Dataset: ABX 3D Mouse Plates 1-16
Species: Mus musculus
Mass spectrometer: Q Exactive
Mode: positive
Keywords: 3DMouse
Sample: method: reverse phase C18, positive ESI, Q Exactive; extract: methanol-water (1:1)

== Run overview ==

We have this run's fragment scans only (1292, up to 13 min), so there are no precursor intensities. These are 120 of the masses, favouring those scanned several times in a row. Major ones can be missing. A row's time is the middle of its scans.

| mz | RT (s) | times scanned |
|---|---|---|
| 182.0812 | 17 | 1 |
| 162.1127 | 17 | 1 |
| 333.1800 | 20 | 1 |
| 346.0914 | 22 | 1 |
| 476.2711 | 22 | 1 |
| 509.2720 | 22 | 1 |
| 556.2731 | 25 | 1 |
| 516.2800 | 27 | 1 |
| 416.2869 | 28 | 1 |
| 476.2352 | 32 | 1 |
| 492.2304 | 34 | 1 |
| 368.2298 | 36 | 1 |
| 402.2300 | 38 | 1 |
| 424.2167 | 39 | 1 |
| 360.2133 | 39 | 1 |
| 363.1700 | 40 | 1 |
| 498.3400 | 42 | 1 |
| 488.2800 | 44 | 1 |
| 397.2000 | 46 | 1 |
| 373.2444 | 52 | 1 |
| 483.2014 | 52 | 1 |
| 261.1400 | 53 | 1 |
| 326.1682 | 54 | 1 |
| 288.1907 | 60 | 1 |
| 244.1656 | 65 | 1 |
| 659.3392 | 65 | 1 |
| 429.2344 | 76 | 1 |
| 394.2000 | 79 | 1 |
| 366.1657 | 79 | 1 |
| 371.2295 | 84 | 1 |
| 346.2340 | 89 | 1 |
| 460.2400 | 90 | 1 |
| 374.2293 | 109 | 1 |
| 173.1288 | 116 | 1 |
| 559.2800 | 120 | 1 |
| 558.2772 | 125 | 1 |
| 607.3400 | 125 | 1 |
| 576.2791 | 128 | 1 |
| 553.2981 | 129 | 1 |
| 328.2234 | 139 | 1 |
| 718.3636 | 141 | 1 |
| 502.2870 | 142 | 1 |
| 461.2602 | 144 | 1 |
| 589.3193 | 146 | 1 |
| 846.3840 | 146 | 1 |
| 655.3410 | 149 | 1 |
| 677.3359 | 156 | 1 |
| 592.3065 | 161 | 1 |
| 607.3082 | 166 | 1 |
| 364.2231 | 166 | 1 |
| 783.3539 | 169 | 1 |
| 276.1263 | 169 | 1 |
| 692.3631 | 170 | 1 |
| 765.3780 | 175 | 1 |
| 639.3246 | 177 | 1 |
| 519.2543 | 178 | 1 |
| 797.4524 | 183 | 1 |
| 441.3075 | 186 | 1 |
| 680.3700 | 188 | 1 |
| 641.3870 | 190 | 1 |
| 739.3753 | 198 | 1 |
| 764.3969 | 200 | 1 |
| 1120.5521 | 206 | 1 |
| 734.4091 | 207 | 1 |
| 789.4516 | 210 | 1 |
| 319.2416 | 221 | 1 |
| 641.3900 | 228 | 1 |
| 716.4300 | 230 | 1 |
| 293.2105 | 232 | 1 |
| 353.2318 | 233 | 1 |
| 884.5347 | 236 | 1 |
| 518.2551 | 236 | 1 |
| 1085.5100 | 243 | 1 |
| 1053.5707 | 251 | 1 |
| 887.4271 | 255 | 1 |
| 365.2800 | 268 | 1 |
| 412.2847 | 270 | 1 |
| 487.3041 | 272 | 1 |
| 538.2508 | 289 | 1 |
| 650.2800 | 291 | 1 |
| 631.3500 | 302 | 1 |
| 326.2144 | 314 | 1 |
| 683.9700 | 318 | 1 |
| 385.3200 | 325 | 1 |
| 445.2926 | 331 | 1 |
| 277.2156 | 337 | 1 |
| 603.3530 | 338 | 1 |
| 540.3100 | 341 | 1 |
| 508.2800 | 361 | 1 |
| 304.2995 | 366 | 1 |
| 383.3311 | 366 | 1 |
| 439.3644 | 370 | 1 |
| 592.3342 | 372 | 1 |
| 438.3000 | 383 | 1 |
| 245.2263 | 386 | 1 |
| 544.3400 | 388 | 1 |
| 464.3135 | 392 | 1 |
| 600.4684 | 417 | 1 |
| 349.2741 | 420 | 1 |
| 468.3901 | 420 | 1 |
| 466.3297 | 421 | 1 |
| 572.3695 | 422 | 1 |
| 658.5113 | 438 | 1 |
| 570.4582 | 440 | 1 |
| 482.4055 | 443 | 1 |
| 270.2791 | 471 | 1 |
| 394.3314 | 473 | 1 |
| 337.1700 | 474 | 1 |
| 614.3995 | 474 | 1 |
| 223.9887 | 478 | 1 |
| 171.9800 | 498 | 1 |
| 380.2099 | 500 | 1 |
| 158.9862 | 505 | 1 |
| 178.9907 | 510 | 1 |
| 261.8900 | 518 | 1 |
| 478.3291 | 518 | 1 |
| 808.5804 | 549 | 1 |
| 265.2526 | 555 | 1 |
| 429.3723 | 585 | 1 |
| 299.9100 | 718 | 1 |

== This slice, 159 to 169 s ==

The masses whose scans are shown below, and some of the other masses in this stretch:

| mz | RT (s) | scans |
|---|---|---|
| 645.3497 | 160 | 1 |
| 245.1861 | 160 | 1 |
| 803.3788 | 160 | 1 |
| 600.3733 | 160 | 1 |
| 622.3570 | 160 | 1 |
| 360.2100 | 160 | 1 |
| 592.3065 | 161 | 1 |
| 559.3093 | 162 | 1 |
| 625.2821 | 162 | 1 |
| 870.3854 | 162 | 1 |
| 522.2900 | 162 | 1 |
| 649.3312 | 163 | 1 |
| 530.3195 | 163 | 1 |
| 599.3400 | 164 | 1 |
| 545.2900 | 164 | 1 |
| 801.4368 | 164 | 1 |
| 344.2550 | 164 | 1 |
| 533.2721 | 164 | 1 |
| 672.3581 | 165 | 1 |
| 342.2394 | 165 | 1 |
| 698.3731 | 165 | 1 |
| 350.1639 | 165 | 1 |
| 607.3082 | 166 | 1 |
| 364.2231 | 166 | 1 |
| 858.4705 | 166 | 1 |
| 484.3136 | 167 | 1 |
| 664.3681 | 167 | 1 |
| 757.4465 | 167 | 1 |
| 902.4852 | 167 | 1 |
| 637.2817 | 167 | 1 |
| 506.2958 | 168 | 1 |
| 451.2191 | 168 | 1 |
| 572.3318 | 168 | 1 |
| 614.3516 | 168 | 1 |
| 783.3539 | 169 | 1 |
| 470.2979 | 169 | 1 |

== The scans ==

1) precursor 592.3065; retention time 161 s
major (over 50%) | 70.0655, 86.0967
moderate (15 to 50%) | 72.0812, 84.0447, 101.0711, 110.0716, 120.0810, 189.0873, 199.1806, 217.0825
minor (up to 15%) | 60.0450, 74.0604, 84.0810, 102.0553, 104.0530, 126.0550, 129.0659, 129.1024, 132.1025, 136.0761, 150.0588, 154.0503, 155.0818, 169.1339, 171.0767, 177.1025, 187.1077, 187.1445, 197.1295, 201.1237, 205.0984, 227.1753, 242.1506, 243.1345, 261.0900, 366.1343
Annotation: Ion formula probably C25H43N7NaO8+. Another ion of the same compound would help confirm this. Estimated probability 0.55.
Assigned peaks: m/z 60.0450 C2H6NO+; m/z 70.0655 C4H8N+; m/z 72.0812 C4H10N+; m/z 74.0604 C3H8NO+; m/z 84.0447 C4H6NO+; m/z 84.0810 C5H10N+; m/z 86.0967 C5H12N+; m/z 101.0711 C4H9N2O+; m/z 102.0553 C4H8NO2+; m/z 110.0716 C5H8N3+; m/z 120.0810 C8H10N+; m/z 126.0550 C6H8NO2+; m/z 129.0659 C5H9N2O2+; m/z 132.1025 C6H14NO2+; m/z 136.0761 C8H10NO+; m/z 154.0503 C7H8NO3+; m/z 155.0818 C7H11N2O2+; m/z 169.1339 C9H17N2O+; m/z 171.0767 C7H11N2O3+; m/z 177.1025 C10H13N2O+; m/z 187.1077 C8H15N2O3+; m/z 187.1445 C9H19N2O2+; m/z 189.0873 C7H13N2O4+; m/z 199.1806 C11H23N2O+; m/z 201.1237 C9H17N2O3+; m/z 217.0825 C8H13N2O5+; m/z 227.1753 C12H23N2O2+; m/z 242.1506 C11H20N3O3+; m/z 366.1343 C8H21N7NaO8+

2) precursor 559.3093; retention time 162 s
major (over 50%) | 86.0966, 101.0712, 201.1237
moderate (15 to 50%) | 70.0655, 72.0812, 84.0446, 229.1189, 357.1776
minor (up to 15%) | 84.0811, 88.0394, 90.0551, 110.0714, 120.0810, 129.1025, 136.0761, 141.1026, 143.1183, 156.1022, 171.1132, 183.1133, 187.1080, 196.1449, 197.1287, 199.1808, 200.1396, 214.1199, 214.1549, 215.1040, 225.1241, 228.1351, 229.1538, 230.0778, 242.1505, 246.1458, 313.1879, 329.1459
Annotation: Likely formula C24H42N6O9 ([M+H]+, ion C24H43N6O9+). Estimated probability 0.81.
Assigned peaks: m/z 70.0655 C4H8N+; m/z 72.0812 C4H10N+; m/z 84.0446 C4H6NO+; m/z 84.0811 C5H10N+; m/z 86.0966 C5H12N+; m/z 88.0394 C3H6NO2+; m/z 90.0551 C3H8NO2+; m/z 101.0712 C4H9N2O+; m/z 110.0714 C5H8N3+; m/z 120.0810 C8H10N+; m/z 136.0761 C8H10NO+; m/z 141.1026 C7H13N2O+; m/z 143.1183 C7H15N2O+; m/z 156.1022 C8H14NO2+; m/z 171.1132 C8H15N2O2+; m/z 183.1133 C9H15N2O2+; m/z 187.1080 C8H15N2O3+; m/z 196.1449 C10H18N3O+; m/z 197.1287 C10H17N2O2+; m/z 199.1808 C11H23N2O+; m/z 200.1396 C9H18N3O2+; m/z 201.1237 C9H17N2O3+; m/z 214.1549 C10H20N3O2+; m/z 215.1040 C10H11N6+; m/z 225.1241 C11H17N2O3+; m/z 228.1351 C10H18N3O3+; m/z 230.0778 C8H12N3O5+; m/z 242.1505 C11H20N3O3+; m/z 246.1458 C10H20N3O4+; m/z 313.1879 C14H25N4O4+; m/z 329.1459 C13H21N4O6+; m/z 357.1776 C15H25N4O6+
Structure candidates for C24H42N6O9 [M+H]+, most likely first: CC(C)CC(NC(=O)C(N)CC(=O)O)C(=O)NC(CCC(N)=O)C(=O)NC(CC(C)C)C(=O)NC(C)C(=O)O (in silico) 0.10; other 0.90

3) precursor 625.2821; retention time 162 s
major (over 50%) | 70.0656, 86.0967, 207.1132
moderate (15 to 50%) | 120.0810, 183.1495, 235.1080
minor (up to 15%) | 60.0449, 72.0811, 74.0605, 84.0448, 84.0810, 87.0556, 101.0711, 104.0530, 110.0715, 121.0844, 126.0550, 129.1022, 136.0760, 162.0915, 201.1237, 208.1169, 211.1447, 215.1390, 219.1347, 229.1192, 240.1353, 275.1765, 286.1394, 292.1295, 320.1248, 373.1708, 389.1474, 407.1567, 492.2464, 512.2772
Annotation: Ion formula probably C27H41N6O11+. Estimated probability 0.53.
Assigned peaks: m/z 60.0449 C2H6NO+; m/z 70.0656 C4H8N+; m/z 72.0811 C4H10N+; m/z 74.0605 C3H8NO+; m/z 84.0448 C4H6NO+; m/z 84.0810 C5H10N+; m/z 86.0967 C5H12N+; m/z 87.0556 C3H7N2O+; m/z 101.0711 C4H9N2O+; m/z 110.0715 C5H8N3+; m/z 120.0810 C8H10N+; m/z 136.0760 C8H10NO+; m/z 162.0915 C10H12NO+; m/z 183.1495 C10H19N2O+; m/z 201.1237 C9H17N2O3+; m/z 207.1132 C11H15N2O2+; m/z 211.1447 C11H19N2O2+; m/z 215.1390 C10H19N2O3+; m/z 235.1080 C12H15N2O3+; m/z 240.1353 C11H18N3O3+; m/z 275.1765 C16H23N2O2+; m/z 286.1394 C12H20N3O5+; m/z 292.1295 C14H18N3O4+; m/z 320.1248 C15H18N3O5+

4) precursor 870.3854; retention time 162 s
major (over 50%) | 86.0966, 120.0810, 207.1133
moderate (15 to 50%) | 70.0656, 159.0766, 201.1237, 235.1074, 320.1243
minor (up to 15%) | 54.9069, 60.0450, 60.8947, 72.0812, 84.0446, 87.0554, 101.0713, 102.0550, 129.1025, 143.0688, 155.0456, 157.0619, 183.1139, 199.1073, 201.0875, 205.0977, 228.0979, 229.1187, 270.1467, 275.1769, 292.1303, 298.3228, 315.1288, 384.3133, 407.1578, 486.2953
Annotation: Fragments with one fitting formula: 159.0766 C6H11N2O3+, 120.0810 C8H10N+, 102.0550 C4H8NO2+, 86.0966 C5H12N+, 84.0446 C4H6NO+, 72.0812 C4H10N+, 70.0656 C4H8N+.

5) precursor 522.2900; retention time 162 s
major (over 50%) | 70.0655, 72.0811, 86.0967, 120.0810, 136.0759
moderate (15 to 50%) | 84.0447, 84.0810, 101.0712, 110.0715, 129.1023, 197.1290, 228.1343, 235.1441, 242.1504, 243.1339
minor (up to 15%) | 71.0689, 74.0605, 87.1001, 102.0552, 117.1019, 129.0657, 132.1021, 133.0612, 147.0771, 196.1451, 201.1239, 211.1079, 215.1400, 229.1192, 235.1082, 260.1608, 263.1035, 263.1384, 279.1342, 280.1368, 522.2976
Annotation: Ion formula probably C25H40N5O7+. Estimated probability 0.67.
Assigned peaks: m/z 70.0655 C4H8N+; m/z 72.0811 C4H10N+; m/z 74.0605 C3H8NO+; m/z 84.0447 C4H6NO+; m/z 84.0810 C5H10N+; m/z 86.0967 C5H12N+; m/z 101.0712 C4H9N2O+; m/z 102.0552 C4H8NO2+; m/z 110.0715 C5H8N3+; m/z 117.1019 C5H13N2O+; m/z 120.0810 C8H10N+; m/z 129.0657 C5H9N2O2+; m/z 132.1021 C6H14NO2+; m/z 133.0612 C4H9N2O3+; m/z 136.0759 C8H10NO+; m/z 147.0771 C5H11N2O3+; m/z 196.1451 C10H18N3O+; m/z 197.1290 C10H17N2O2+; m/z 201.1239 C9H17N2O3+; m/z 211.1079 C10H15N2O3+; m/z 215.1400 C10H19N2O3+; m/z 228.1343 C10H18N3O3+; m/z 229.1192 C10H17N2O4+; m/z 235.1082 C12H15N2O3+; m/z 235.1441 C13H19N2O2+; m/z 242.1504 C11H20N3O3+; m/z 243.1339 C11H19N2O4+; m/z 260.1608 C11H22N3O4+; m/z 263.1035 C13H15N2O4+; m/z 279.1342 C14H19N2O4+; m/z 522.2976 C25H40N5O7+ precursor

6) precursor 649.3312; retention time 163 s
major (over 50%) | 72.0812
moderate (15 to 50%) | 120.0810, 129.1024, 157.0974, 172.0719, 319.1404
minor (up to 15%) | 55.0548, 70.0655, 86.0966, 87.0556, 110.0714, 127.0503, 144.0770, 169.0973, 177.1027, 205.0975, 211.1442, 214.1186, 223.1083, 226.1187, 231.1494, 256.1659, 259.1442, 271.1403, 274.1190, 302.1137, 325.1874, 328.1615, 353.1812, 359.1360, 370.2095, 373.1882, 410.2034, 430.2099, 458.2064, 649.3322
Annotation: Likely formula C29H44N8O9 ([M+H]+, ion C29H45N8O9+). Estimated probability 0.83.
Assigned peaks: m/z 55.0548 C4H7+; m/z 70.0655 C4H8N+; m/z 72.0812 C4H10N+; m/z 86.0966 C5H12N+; m/z 87.0556 C3H7N2O+; m/z 120.0810 C8H10N+; m/z 127.0503 C5H7N2O2+; m/z 144.0770 C5H10N3O2+; m/z 157.0974 C7H13N2O2+; m/z 169.0973 C8H13N2O2+; m/z 172.0719 C6H10N3O3+; m/z 177.1027 C10H13N2O+; m/z 205.0975 C11H13N2O2+; m/z 211.1442 C11H19N2O2+; m/z 214.1186 C9H16N3O3+; m/z 223.1083 C11H15N2O3+; m/z 226.1187 C10H16N3O3+; m/z 231.1494 C14H19N2O+; m/z 256.1659 C12H22N3O3+; m/z 259.1442 C15H19N2O2+; m/z 274.1190 C14H16N3O3+; m/z 302.1137 C15H16N3O4+; m/z 359.1360 C17H19N4O5+; m/z 370.2095 C16H28N5O5+; m/z 373.1882 C19H25N4O4+; m/z 410.2034 C18H28N5O6+; m/z 430.2099 C21H28N5O5+; m/z 649.3322 C29H45N8O9+ precursor

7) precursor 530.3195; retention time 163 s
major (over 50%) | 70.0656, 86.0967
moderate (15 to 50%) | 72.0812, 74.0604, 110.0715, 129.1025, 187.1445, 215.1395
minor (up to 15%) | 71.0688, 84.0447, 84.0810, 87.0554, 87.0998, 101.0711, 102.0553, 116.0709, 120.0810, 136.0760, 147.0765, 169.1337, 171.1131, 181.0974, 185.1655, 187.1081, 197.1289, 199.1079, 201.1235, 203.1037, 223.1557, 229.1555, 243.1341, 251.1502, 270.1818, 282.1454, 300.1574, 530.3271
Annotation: Likely formula C24H43N5O8 ([M+H]+, ion C24H44N5O8+). This scan alone may not settle the call. Estimated probability 0.89.
Assigned peaks: m/z 70.0656 C4H8N+; m/z 72.0812 C4H10N+; m/z 74.0604 C3H8NO+; m/z 84.0447 C4H6NO+; m/z 84.0810 C5H10N+; m/z 86.0967 C5H12N+; m/z 87.0554 C3H7N2O+; m/z 101.0711 C4H9N2O+; m/z 102.0553 C4H8NO2+; m/z 110.0715 C5H8N3+; m/z 116.0709 C5H10NO2+; m/z 120.0810 C8H10N+; m/z 136.0760 C8H10NO+; m/z 147.0765 C5H11N2O3+; m/z 169.1337 C9H17N2O+; m/z 171.1131 C8H15N2O2+; m/z 181.0974 C9H13N2O2+; m/z 185.1655 C10H21N2O+; m/z 187.1081 C8H15N2O3+; m/z 187.1445 C9H19N2O2+; m/z 197.1289 C10H17N2O2+; m/z 199.1079 C9H15N2O3+; m/z 201.1235 C9H17N2O3+; m/z 203.1037 C8H15N2O4+; m/z 215.1395 C10H19N2O3+; m/z 223.1557 C11H19N4O+; m/z 229.1555 C11H21N2O3+; m/z 243.1341 C11H19N2O4+; m/z 270.1818 C13H24N3O3+; m/z 282.1454 C13H20N3O4+

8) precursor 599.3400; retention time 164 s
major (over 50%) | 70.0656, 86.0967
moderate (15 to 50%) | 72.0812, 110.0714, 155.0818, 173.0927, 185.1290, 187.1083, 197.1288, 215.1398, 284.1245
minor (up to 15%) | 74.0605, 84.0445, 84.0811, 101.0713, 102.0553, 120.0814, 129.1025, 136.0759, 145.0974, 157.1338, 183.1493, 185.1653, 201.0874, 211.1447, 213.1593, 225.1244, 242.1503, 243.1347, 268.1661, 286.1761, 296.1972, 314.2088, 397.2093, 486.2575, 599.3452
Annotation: Ion formula probably C27H47N6O9+. Estimated probability 0.71.
Assigned peaks: m/z 70.0656 C4H8N+; m/z 72.0812 C4H10N+; m/z 74.0605 C3H8NO+; m/z 84.0445 C4H6NO+; m/z 84.0811 C5H10N+; m/z 86.0967 C5H12N+; m/z 101.0713 C4H9N2O+; m/z 102.0553 C4H8NO2+; m/z 110.0714 C5H8N3+; m/z 120.0814 C8H10N+; m/z 136.0759 C8H10NO+; m/z 145.0974 C6H13N2O2+; m/z 155.0818 C7H11N2O2+; m/z 157.1338 C8H17N2O+; m/z 173.0927 C7H13N2O3+; m/z 183.1493 C10H19N2O+; m/z 185.1290 C9H17N2O2+; m/z 185.1653 C10H21N2O+; m/z 187.1083 C8H15N2O3+; m/z 197.1288 C10H17N2O2+; m/z 201.0874 C8H13N2O4+; m/z 211.1447 C11H19N2O2+; m/z 213.1593 C11H21N2O2+; m/z 215.1398 C10H19N2O3+; m/z 225.1244 C11H17N2O3+; m/z 242.1503 C11H20N3O3+; m/z 268.1661 C13H22N3O3+; m/z 284.1245 C12H18N3O5+; m/z 286.1761 C13H24N3O4+; m/z 296.1972 C15H26N3O3+; m/z 314.2088 C15H28N3O4+; m/z 397.2093 C18H29N4O6+; m/z 486.2575 C21H36N5O8+; m/z 599.3452 C27H47N6O9+ precursor

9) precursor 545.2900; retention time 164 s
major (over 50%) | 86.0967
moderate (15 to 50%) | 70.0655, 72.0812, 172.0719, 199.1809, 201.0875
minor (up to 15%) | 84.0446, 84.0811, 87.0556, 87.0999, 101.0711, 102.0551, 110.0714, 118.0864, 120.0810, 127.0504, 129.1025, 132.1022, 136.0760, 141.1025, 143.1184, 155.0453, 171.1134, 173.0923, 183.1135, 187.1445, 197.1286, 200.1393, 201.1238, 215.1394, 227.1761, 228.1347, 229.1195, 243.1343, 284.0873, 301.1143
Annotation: Fragments with one fitting formula: 173.0923 C7H13N2O3+, 172.0719 C6H10N3O3+, 155.0453 C6H7N2O3+, 143.1184 C7H15N2O+, 141.1025 C7H13N2O+, 136.0760 C8H10NO+, 132.1022 C6H14NO2+, 127.0504 C5H7N2O2+, 118.0864 C5H12NO2+, 110.0714 C5H8N3+, 102.0551 C4H8NO2+, 101.0711 C4H9N2O+, 86.0967 C5H12N+, 84.0811 C5H10N+, 84.0446 C4H6NO+, 72.0812 C4H10N+, 70.0655 C4H8N+.

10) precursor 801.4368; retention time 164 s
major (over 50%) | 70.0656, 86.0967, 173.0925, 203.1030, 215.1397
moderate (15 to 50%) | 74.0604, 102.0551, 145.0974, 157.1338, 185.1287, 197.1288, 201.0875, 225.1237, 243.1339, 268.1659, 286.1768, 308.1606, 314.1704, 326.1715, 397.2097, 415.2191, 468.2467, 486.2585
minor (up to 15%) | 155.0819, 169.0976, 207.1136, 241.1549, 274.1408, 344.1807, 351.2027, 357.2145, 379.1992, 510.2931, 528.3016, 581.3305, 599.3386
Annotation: Fragments with one fitting formula: 173.0925 C7H13N2O3+, 169.0976 C8H13N2O2+, 157.1338 C8H17N2O+, 155.0819 C7H11N2O2+, 145.0974 C6H13N2O2+, 102.0551 C4H8NO2+, 86.0967 C5H12N+, 74.0604 C3H8NO+, 70.0656 C4H8N+.

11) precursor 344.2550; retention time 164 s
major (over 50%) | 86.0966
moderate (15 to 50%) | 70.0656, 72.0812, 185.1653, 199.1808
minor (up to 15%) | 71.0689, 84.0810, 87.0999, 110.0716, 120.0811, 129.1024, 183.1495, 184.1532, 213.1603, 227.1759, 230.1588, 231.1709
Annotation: Tentatively Val-Leu-Ile, CCC(C)C(NC(=O)C(CC(C)C)NC(=O)C(N)C(C)C)C(=O)O or a related isomer (C17H33N3O4, [M+H]+). Estimated probability 0.50. Likely class: Polypeptides.
Assigned peaks: m/z 70.0656 C4H8N+; m/z 72.0812 C4H10N+; m/z 86.0966 C5H12N+; m/z 185.1653 C10H21N2O+; m/z 199.1808 C11H23N2O+; m/z 213.1603 C11H21N2O2+; m/z 227.1759 C12H23N2O2+; m/z 231.1709 C11H23N2O3+

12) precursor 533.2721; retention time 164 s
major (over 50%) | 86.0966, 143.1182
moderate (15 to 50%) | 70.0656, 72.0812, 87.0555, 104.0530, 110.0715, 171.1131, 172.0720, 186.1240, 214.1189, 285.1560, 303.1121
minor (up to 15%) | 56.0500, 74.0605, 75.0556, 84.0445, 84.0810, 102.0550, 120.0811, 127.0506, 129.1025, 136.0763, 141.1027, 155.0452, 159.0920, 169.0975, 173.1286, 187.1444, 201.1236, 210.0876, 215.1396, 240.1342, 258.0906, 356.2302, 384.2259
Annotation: Likely formula C25H36N6O7 ([M+H]+, ion C25H37N6O7+). This scan alone may not settle the call. Estimated probability 0.83.
Assigned peaks: m/z 56.0500 C3H6N+; m/z 70.0656 C4H8N+; m/z 72.0812 C4H10N+; m/z 74.0605 C3H8NO+; m/z 75.0556 C2H7N2O+; m/z 84.0445 C4H6NO+; m/z 84.0810 C5H10N+; m/z 86.0966 C5H12N+; m/z 87.0555 C3H7N2O+; m/z 102.0550 C4H8NO2+; m/z 110.0715 C5H8N3+; m/z 120.0811 C8H10N+; m/z 127.0506 C5H7N2O2+; m/z 136.0763 C8H10NO+; m/z 141.1027 C7H13N2O+; m/z 143.1182 C7H15N2O+; m/z 155.0452 C6H7N2O3+; m/z 159.0920 C10H11N2+; m/z 169.0975 C8H13N2O2+; m/z 171.1131 C8H15N2O2+; m/z 172.0720 C6H10N3O3+; m/z 173.1286 C8H17N2O2+; m/z 186.1240 C8H16N3O2+; m/z 187.1444 C9H19N2O2+; m/z 201.1236 C9H17N2O3+; m/z 210.0876 C9H12N3O3+; m/z 214.1189 C9H16N3O3+; m/z 215.1396 C10H19N2O3+; m/z 240.1342 C11H18N3O3+; m/z 285.1560 C12H21N4O4+; m/z 356.2302 C16H30N5O4+
Structure candidates for C25H36N6O7 [M+H]+, most likely first: CC(C)C(NC(=O)CN)C(=O)NC(CC(N)=O)C(=O)NC(Cc1ccccc1)C(=O)N1CCCC1C(=O)O 0.45; other 0.55

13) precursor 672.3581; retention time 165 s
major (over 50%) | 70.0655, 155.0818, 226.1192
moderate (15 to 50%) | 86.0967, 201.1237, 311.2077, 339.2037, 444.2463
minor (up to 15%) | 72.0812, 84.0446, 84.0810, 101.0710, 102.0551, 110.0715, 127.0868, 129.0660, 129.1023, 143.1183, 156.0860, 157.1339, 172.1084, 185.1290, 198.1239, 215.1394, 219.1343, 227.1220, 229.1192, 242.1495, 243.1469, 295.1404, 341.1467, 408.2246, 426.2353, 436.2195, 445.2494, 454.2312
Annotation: Ion formula probably C29H50N7O11+. Estimated probability 0.62.
Assigned peaks: m/z 70.0655 C4H8N+; m/z 72.0812 C4H10N+; m/z 86.0967 C5H12N+; m/z 110.0715 C5H8N3+; m/z 127.0868 C6H11N2O+; m/z 155.0818 C7H11N2O2+; m/z 157.1339 C8H17N2O+; m/z 172.1084 C7H14N3O2+; m/z 185.1290 C9H17N2O2+; m/z 198.1239 C9H16N3O2+; m/z 201.1237 C9H17N2O3+; m/z 226.1192 C10H16N3O3+; m/z 339.2037 C16H27N4O4+; m/z 341.1467 C14H21N4O6+; m/z 454.2312 C20H32N5O7+

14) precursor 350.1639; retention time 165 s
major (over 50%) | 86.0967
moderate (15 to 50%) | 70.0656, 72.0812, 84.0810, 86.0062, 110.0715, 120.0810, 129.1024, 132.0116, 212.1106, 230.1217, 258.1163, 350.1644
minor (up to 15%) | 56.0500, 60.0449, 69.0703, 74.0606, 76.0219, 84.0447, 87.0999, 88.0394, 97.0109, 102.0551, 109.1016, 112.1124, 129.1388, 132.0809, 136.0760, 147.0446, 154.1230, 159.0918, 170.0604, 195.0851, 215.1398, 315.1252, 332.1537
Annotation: Likely formula C15H27NO6S ([M+H]+, ion C15H28NO6S+). Estimated probability 0.86.
Assigned peaks: m/z 56.0500 C3H6N+; m/z 60.0449 C2H6NO+; m/z 69.0703 C5H9+; m/z 70.0656 C4H8N+; m/z 72.0812 C4H10N+; m/z 74.0606 C3H8NO+; m/z 76.0219 C2H6NS+; m/z 84.0447 C4H6NO+; m/z 84.0810 C5H10N+; m/z 86.0062 C3H4NS+; m/z 86.0967 C5H12N+; m/z 88.0394 C3H6NO2+; m/z 97.0109 C5H5S+; m/z 102.0551 C4H8NO2+; m/z 109.1016 C8H13+; m/z 112.1124 C7H14N+; m/z 120.0810 C8H10N+; m/z 132.0116 C4H6NO2S+; m/z 132.0809 C9H10N+; m/z 136.0760 C8H10NO+; m/z 147.0446 C9H7O2+; m/z 154.1230 C9H16NO+; m/z 170.0604 C11H8NO+; m/z 212.1106 C11H18NOS+; m/z 230.1217 C11H20NO2S+; m/z 258.1163 C12H20NO3S+ (C3H8O3 lost); m/z 315.1252 C15H23O5S+ (H2O + NH3 lost); m/z 332.1537 C15H26NO5S+ (H2O lost); m/z 350.1644 C15H28NO6S+ precursor
Structure candidates for C15H27NO6S [M+H]+, most likely first: O=C(CCCCCCCC1NC(C(=O)O)CS1)OCC(O)CO (in silico) 0.21; other 0.79

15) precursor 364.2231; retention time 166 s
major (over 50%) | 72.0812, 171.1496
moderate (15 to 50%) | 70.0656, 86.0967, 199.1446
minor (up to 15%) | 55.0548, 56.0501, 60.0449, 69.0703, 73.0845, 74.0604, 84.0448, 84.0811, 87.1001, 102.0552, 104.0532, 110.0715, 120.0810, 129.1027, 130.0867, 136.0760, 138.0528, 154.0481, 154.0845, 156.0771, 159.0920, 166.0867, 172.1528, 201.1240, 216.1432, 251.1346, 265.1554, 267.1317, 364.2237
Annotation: Likely Val-Val-Phe, CC(C)C(N)C(=O)NC(C(=O)NC(Cc1ccccc1)C(=O)O)C(C)C or a close isomer (C19H29N3O4, [M+H]+). Estimated probability 0.73. Likely class: Polypeptides.
Assigned peaks: m/z 70.0656 C4H8N+; m/z 72.0812 C4H10N+; m/z 84.0448 C4H6NO+; m/z 84.0811 C5H10N+; m/z 86.0967 C5H12N+; m/z 110.0715 C5H8N3+; m/z 120.0810 C8H10N+; m/z 166.0867 C9H12NO2+; m/z 171.1496 C9H19N2O+; m/z 199.1446 C10H19N2O2+; m/z 364.2237 C19H30N3O4+ precursor

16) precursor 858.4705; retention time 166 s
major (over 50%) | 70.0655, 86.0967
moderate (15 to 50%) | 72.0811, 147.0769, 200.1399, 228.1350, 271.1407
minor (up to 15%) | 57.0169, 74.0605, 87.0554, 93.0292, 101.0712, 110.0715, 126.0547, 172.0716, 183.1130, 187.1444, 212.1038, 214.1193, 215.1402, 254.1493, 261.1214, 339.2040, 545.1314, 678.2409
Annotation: Fragments with one fitting formula: 172.0716 C6H10N3O3+, 147.0769 C5H11N2O3+, 110.0715 C5H8N3+, 101.0712 C4H9N2O+, 87.0554 C3H7N2O+, 86.0967 C5H12N+, 74.0605 C3H8NO+, 72.0811 C4H10N+, 70.0655 C4H8N+.

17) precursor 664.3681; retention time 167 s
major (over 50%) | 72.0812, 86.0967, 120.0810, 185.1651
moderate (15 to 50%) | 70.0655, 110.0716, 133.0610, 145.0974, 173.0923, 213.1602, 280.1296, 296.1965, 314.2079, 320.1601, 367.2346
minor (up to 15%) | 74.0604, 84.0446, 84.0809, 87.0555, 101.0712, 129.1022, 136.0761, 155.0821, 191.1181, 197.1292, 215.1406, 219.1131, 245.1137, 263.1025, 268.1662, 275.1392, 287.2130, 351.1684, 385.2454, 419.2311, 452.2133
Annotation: Likely formula C31H49N7O9 ([M+H]+, ion C31H50N7O9+). Estimated probability 0.89.
Assigned peaks: m/z 70.0655 C4H8N+; m/z 72.0812 C4H10N+; m/z 74.0604 C3H8NO+; m/z 84.0446 C4H6NO+; m/z 84.0809 C5H10N+; m/z 86.0967 C5H12N+; m/z 87.0555 C3H7N2O+; m/z 101.0712 C4H9N2O+; m/z 110.0716 C5H8N3+; m/z 120.0810 C8H10N+; m/z 133.0610 C4H9N2O3+; m/z 136.0761 C8H10NO+; m/z 145.0974 C6H13N2O2+; m/z 155.0821 C7H11N2O2+; m/z 173.0923 C7H13N2O3+; m/z 185.1651 C10H21N2O+; m/z 191.1181 C11H15N2O+; m/z 197.1292 C10H17N2O2+; m/z 213.1602 C11H21N2O2+; m/z 219.1131 C12H15N2O2+; m/z 245.1137 C10H17N2O5+; m/z 263.1025 C13H15N2O4+; m/z 268.1662 C13H22N3O3+; m/z 275.1392 C15H19N2O3+; m/z 287.2130 C18H27N2O+; m/z 296.1965 C15H26N3O3+; m/z 320.1601 C16H22N3O4+; m/z 452.2133 C20H30N5O7+

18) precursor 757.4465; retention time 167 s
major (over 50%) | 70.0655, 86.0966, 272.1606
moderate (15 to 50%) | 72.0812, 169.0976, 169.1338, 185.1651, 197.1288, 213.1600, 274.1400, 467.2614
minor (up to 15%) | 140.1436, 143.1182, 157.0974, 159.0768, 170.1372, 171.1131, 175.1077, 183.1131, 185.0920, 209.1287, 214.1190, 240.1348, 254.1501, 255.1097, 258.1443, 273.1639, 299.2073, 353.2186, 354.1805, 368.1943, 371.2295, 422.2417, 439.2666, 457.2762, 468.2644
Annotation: Ion formula probably C34H61N8O11+. Estimated probability 0.66.
Assigned peaks: m/z 70.0655 C4H8N+; m/z 72.0812 C4H10N+; m/z 86.0966 C5H12N+; m/z 140.1436 C9H18N+; m/z 143.1182 C7H15N2O+; m/z 157.0974 C7H13N2O2+; m/z 159.0768 C6H11N2O3+; m/z 169.0976 C8H13N2O2+; m/z 169.1338 C9H17N2O+; m/z 171.1131 C8H15N2O2+; m/z 175.1077 C7H15N2O3+; m/z 183.1131 C9H15N2O2+; m/z 185.0920 C8H13N2O3+; m/z 185.1651 C10H21N2O+; m/z 197.1288 C10H17N2O2+; m/z 209.1287 C11H17N2O2+; m/z 213.1600 C11H21N2O2+; m/z 214.1190 C9H16N3O3+; m/z 240.1348 C11H18N3O3+; m/z 254.1501 C12H20N3O3+; m/z 258.1443 C11H20N3O4+; m/z 272.1606 C12H22N3O4+; m/z 274.1400 C11H20N3O5+; m/z 299.2073 C14H27N4O3+; m/z 368.1943 C16H26N5O5+

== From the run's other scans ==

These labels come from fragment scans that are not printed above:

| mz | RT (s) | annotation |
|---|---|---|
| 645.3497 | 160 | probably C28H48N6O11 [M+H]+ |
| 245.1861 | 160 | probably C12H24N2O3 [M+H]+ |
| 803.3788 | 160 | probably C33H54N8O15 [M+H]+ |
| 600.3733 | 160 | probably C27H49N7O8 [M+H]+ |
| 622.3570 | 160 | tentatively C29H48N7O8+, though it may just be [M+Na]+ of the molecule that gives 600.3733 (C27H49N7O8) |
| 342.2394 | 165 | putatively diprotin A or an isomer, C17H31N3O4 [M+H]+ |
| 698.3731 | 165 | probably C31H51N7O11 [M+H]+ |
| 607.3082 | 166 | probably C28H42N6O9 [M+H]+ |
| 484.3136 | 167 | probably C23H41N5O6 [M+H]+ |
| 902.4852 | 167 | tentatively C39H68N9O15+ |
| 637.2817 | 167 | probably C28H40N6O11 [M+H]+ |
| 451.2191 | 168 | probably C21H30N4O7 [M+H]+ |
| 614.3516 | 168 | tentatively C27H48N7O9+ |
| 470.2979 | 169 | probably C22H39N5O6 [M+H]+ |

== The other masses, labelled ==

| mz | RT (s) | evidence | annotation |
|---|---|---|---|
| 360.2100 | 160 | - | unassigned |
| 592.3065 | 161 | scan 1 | tentatively C25H43N7NaO8+ |
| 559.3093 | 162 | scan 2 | probably C24H42N6O9 [M+H]+ |
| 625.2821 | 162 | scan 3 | tentatively C27H41N6O11+ |
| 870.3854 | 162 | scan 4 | unassigned |
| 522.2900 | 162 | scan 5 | tentatively C25H40N5O7+ |
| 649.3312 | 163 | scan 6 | probably C29H44N8O9 [M+H]+ |
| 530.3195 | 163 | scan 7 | probably C24H43N5O8 [M+H]+ |
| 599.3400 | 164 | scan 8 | tentatively C27H47N6O9+ |
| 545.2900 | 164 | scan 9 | unassigned |
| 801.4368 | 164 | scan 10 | unassigned |
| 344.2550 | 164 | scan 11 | tentatively Val-Leu-Ile or an isomer, C17H33N3O4 [M+H]+ |
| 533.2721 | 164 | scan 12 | probably C25H36N6O7 [M+H]+ |
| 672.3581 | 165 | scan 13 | tentatively C29H50N7O11+ |
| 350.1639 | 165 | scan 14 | probably C15H27NO6S [M+H]+ |
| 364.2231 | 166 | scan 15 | likely Val-Val-Phe or an isomer, C19H29N3O4 [M+H]+ |
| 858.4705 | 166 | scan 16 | unassigned |
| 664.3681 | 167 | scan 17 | probably C31H49N7O9 [M+H]+ |
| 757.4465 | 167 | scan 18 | tentatively C34H61N8O11+ |
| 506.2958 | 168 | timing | probably [M+Na]+ of the molecule that gives 484.3136 (C23H41N5O6) |
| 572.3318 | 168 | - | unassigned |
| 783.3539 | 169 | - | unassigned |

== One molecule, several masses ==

- At 167 s, 2 masses probably come from one molecule, C23H41N5O6: 484.3136 [M+H]+ and 506.2958 [M+Na]+.